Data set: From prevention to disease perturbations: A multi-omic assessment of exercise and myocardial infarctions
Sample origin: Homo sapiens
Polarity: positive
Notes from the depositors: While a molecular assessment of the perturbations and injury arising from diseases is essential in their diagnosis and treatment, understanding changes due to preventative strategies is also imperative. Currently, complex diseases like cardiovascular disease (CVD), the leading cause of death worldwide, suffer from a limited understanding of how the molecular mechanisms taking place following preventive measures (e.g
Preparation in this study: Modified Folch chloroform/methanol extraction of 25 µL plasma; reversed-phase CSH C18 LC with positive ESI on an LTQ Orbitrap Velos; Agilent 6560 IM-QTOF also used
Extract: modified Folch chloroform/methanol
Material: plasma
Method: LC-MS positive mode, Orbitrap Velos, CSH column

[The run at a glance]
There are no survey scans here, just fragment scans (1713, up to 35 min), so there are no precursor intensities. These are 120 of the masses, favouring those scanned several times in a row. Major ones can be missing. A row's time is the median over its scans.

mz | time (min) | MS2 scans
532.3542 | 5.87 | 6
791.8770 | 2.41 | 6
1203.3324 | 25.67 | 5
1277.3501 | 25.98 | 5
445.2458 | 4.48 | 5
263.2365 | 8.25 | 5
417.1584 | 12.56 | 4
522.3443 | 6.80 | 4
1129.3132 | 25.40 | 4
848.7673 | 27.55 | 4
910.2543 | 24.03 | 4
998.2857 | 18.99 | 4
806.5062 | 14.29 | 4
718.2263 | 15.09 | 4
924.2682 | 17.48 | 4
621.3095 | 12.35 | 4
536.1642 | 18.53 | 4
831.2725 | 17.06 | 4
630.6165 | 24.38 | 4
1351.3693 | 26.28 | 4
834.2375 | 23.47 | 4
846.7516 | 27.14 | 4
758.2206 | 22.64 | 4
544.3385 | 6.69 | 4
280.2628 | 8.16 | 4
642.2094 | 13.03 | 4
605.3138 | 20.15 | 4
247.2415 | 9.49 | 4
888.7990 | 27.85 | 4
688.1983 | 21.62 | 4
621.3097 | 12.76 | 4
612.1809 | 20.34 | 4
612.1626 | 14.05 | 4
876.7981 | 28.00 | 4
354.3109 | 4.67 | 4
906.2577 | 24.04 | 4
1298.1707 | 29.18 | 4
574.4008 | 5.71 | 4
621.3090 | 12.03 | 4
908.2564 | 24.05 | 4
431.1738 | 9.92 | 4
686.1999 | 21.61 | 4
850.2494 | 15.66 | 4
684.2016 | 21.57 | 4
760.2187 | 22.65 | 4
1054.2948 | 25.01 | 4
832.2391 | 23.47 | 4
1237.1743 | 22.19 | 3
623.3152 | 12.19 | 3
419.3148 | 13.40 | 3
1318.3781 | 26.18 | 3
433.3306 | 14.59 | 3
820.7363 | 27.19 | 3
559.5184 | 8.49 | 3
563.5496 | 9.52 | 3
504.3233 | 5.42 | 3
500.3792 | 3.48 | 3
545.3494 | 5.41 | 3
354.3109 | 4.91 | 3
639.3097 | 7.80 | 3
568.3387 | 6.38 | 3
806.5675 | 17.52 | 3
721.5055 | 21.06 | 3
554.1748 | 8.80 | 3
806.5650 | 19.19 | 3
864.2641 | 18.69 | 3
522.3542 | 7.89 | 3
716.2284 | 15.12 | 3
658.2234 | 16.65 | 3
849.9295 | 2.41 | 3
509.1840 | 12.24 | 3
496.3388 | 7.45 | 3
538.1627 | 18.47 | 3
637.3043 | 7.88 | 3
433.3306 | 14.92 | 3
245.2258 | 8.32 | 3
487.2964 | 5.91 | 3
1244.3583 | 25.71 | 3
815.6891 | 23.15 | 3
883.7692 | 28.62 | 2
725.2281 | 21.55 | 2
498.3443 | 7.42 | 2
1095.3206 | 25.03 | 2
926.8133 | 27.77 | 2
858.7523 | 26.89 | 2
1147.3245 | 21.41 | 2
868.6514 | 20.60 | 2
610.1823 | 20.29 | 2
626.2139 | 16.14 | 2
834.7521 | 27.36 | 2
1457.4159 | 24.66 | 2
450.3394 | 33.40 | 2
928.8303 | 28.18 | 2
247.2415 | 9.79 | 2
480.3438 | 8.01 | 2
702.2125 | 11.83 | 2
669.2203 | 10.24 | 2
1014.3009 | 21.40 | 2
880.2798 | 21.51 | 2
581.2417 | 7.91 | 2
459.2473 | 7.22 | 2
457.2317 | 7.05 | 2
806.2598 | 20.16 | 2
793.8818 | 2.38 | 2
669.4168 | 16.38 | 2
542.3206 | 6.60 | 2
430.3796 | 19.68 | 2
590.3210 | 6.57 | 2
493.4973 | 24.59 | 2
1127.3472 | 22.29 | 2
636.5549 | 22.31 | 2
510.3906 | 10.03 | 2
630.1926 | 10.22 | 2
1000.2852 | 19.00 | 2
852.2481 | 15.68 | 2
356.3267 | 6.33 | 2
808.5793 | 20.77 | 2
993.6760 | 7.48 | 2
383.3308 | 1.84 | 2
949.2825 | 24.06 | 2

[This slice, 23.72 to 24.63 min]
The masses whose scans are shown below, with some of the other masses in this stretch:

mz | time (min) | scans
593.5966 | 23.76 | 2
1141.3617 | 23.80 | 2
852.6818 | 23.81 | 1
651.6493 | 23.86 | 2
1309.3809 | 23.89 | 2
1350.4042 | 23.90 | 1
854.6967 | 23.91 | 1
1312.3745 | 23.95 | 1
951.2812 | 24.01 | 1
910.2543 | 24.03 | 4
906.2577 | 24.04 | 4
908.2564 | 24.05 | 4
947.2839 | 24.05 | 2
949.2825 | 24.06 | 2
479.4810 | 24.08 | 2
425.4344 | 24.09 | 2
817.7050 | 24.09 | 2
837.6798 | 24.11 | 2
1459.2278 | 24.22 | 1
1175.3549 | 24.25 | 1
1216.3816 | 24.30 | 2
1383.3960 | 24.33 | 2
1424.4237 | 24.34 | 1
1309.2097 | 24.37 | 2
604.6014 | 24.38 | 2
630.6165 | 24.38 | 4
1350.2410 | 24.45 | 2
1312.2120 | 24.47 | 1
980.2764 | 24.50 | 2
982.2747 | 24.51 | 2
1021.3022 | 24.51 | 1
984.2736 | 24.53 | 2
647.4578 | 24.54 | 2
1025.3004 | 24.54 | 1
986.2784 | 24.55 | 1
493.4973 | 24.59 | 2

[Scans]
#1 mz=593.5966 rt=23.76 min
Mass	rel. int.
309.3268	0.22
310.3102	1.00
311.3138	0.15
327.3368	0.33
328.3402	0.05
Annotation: Likely CCCCCCCCCCCCCCCCCC(=O)NCCNC(=O)CCCCCCCCCCCCCCCCC or a close isomer (C38H76N2O2, [M+H]+). Confidence 0.75. Likely class: Fatty Acyls.
Assigned peaks: 309.3268 C20H41N2+ | 310.3102 C20H40NO+ | 327.3368 C20H43N2O+

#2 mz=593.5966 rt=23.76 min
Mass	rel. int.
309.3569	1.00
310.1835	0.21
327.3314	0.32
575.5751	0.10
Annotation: Ion formula probably C38H77N2O2+. This scan alone may not settle the call. Much of the strong signal is not assigned to this ion.

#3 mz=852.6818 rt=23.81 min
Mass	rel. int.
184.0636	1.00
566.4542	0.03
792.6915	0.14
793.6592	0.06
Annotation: Ion formula probably C50H95NO7P+. This scan alone may not settle the call.

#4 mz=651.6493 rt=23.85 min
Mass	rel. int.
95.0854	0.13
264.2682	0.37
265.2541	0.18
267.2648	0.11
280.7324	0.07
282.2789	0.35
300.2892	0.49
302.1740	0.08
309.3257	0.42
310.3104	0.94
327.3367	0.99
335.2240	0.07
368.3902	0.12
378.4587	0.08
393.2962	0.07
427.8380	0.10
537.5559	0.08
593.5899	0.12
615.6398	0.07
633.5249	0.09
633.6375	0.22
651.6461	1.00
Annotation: Reads as inorganic or metal-containing ion. This scan alone may not settle the call. Confidence 0.78.

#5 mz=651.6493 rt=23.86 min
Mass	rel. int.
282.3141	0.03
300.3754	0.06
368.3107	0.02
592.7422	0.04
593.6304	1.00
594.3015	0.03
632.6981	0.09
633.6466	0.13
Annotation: Reads as inorganic or metal-containing ion. Confidence 0.80.

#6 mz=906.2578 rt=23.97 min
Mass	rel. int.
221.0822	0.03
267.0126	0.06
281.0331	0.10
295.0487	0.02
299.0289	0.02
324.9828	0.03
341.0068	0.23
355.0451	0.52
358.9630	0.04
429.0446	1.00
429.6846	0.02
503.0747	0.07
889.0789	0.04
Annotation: Reads as siloxane background ion. This scan alone may not settle the call. Confidence 0.93.

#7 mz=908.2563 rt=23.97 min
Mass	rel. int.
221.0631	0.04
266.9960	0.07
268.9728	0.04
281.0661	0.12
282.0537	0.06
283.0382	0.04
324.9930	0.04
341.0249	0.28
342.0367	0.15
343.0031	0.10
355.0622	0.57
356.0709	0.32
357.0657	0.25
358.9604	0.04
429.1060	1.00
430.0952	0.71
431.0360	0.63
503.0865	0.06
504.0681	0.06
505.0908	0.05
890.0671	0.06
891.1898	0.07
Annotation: Reads as siloxane background ion. This scan alone may not settle the call. Confidence 0.93.

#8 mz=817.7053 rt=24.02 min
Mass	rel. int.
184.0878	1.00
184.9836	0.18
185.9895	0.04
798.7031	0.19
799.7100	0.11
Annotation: A weak lead: SM 42:1;O2, C47H95N2O6P, [M+H]+. What was isolated is the M+2 isotope of that ion. Confidence 0.67.

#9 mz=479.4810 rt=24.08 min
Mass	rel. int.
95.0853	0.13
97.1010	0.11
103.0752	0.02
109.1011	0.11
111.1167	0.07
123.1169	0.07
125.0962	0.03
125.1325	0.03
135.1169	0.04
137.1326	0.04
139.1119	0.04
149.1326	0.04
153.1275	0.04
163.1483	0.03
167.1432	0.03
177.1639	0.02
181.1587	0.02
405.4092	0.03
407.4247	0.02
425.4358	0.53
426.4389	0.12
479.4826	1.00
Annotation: Ion formula probably C32H63O2+. Confidence 0.58.
Assigned peaks: 95.0853 C7H11+ | 97.1010 C7H13+ | 103.0752 C5H11O2+ | 109.1011 C8H13+ | 111.1167 C8H15+ | 123.1169 C9H15+ | 125.0962 C8H13O+ | 125.1325 C9H17+ | 135.1169 C10H15+ | 137.1326 C10H17+ | 139.1119 C9H15O+ | 149.1326 C11H17+ | 153.1275 C10H17O+ | 163.1483 C12H19+ | 167.1432 C11H19O+ | 177.1639 C13H21+ | 181.1587 C12H21O+ | 405.4092 C28H53O+ (C4H10O lost) | 407.4247 C28H55O+ (C4H8O lost) | 425.4358 C28H57O2+ (C4H6 lost) | 479.4826 precursor

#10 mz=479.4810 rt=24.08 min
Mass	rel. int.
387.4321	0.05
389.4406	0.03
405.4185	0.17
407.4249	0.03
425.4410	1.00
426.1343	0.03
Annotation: Ion formula probably C32H63O2+. This ion alone may not settle the call. Much of the strong signal is not assigned to this ion.

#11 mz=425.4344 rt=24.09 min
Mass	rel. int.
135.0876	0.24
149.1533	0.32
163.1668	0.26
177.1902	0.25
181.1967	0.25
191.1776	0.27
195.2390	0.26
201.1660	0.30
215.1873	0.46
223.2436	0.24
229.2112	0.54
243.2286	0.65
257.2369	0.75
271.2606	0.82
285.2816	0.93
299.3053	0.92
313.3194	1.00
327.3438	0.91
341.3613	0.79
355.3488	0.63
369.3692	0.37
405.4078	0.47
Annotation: Ion formula probably C28H57O2+. Much of the strong signal is not assigned to this ion.

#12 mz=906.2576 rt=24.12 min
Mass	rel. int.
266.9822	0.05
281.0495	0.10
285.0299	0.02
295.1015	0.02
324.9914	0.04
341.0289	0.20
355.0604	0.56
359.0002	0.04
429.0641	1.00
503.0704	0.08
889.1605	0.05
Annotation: Reads as siloxane background ion. This scan alone may not settle the call. Confidence 0.93.

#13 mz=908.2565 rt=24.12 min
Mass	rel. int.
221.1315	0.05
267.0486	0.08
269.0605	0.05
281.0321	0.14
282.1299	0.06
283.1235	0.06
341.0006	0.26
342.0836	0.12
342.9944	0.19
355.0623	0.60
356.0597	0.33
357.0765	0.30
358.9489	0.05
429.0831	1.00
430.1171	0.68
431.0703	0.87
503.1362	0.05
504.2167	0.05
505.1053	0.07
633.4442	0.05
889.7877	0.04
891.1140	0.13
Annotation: Reads as siloxane background ion. This scan alone may not settle the call. Confidence 0.93.

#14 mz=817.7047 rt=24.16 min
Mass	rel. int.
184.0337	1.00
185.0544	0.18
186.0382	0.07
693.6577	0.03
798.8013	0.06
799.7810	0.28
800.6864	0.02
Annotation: Ion formula probably C47H96N2O6P+. What was isolated is the M+2 isotope of that ion.

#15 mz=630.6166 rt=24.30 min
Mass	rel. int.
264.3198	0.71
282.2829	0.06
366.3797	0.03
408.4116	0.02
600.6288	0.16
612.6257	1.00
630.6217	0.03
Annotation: The ion is C42H80NO2+. This scan alone may not settle the call. Much of the strong signal is not assigned to this ion.

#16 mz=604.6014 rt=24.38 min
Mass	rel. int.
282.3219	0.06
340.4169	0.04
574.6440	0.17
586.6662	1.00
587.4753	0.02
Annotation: Ion formula probably C40H78NO2+. This scan alone may not settle the call. Much of the strong signal is not assigned to this ion.

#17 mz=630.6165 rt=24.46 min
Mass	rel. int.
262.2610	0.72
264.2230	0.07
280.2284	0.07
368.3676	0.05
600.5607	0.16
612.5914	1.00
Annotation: Reads as inorganic or metal-containing ion. Confidence 0.80.

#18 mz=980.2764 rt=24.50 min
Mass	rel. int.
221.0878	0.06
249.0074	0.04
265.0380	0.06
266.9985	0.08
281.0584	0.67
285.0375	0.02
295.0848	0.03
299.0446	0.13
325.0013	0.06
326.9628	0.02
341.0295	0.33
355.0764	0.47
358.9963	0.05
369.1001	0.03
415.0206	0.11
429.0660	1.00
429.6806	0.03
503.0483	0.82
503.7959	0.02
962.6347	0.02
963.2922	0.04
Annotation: Reads as siloxane background ion. This scan alone may not settle the call. Confidence 0.93.

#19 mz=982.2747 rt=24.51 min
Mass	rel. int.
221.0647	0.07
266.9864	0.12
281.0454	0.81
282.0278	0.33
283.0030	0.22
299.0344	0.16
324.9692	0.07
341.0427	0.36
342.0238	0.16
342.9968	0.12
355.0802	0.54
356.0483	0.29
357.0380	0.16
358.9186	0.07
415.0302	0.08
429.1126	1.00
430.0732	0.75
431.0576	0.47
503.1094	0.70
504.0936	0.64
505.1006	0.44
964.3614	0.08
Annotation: Reads as siloxane background ion. This scan alone may not settle the call. Confidence 0.93.

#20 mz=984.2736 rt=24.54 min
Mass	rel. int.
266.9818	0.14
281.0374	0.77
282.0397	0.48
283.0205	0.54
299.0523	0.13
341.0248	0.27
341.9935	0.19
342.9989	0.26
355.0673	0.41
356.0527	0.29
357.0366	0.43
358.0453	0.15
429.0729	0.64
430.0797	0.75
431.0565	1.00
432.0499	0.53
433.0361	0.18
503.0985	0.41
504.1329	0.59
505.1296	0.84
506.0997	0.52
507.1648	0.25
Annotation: Reads as siloxane background ion. This scan alone may not settle the call. Confidence 0.93.

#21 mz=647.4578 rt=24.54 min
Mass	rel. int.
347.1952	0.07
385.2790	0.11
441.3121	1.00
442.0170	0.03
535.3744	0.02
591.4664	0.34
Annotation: The ion is C42H64O3P+. This scan alone may not settle the call.

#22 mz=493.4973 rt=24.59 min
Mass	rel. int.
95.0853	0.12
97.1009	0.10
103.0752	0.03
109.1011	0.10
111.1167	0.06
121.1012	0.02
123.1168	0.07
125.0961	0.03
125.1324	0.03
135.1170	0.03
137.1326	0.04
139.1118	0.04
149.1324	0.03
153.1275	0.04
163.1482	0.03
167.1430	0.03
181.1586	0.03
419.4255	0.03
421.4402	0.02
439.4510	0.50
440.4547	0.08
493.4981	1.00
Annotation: Ion formula probably C33H65O2+. This scan alone may not settle the call. Confidence 0.72.
Assigned peaks: 95.0853 C7H11+ | 97.1009 C7H13+ | 103.0752 C5H11O2+ | 109.1011 C8H13+ | 111.1167 C8H15+ | 121.1012 C9H13+ | 123.1168 C9H15+ | 125.0961 C8H13O+ | 125.1324 C9H17+ | 135.1170 C10H15+ | 137.1326 C10H17+ | 139.1118 C9H15O+ | 149.1324 C11H17+ | 153.1275 C10H17O+ | 163.1482 C12H19+ | 167.1430 C11H19O+ | 181.1586 C12H21O+ | 419.4255 C29H55O+ (C4H10O lost) | 421.4402 C29H57O+ (C4H8O lost) | 439.4510 C29H59O2+ (C4H6 lost) | 493.4981 precursor

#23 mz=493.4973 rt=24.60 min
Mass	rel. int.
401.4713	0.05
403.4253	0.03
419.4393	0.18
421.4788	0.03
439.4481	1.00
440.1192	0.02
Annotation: Ion formula probably C33H65O2+. This scan alone may not settle the call.

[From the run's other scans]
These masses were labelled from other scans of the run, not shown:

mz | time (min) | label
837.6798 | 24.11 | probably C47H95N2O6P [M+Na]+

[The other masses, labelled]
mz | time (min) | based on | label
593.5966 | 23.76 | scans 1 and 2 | likely CCCCCCCCCCCCCCCCCC(=O)NCCNC(=O)CCCCCCCCCCCCCCCCC or an isomer, C38H76N2O2 [M+H]+, usually a lab contaminant
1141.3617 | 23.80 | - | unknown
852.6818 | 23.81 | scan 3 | tentatively C50H95NO7P+
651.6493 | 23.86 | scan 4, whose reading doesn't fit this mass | unknown
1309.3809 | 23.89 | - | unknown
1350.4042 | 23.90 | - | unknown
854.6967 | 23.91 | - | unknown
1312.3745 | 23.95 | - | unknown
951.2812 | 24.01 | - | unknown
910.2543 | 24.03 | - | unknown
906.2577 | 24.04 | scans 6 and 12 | probably a siloxane background ion
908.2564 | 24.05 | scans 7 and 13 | probably a siloxane background ion
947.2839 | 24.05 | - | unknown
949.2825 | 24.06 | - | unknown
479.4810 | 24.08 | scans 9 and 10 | tentatively C32H63O2+
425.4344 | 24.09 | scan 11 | tentatively C28H57O2+ (the spectrum may be mixed)
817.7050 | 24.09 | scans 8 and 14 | perhaps an isotope peak of C47H96N2O6P+
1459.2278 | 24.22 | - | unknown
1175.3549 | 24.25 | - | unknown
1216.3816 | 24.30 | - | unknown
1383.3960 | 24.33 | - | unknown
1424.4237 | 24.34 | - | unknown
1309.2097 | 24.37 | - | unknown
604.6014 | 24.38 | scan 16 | tentatively C40H78NO2+ (the spectrum may be mixed)
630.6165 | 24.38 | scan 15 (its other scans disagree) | probably C42H80NO2+ (the spectrum may be mixed)
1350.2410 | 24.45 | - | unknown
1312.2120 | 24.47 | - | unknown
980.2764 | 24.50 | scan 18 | probably a siloxane background ion
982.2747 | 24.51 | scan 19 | probably a siloxane background ion
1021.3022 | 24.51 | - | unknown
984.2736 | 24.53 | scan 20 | probably a siloxane background ion
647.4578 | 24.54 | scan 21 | probably C42H64O3P+
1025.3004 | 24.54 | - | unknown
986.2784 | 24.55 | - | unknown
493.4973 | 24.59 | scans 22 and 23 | tentatively C33H65O2+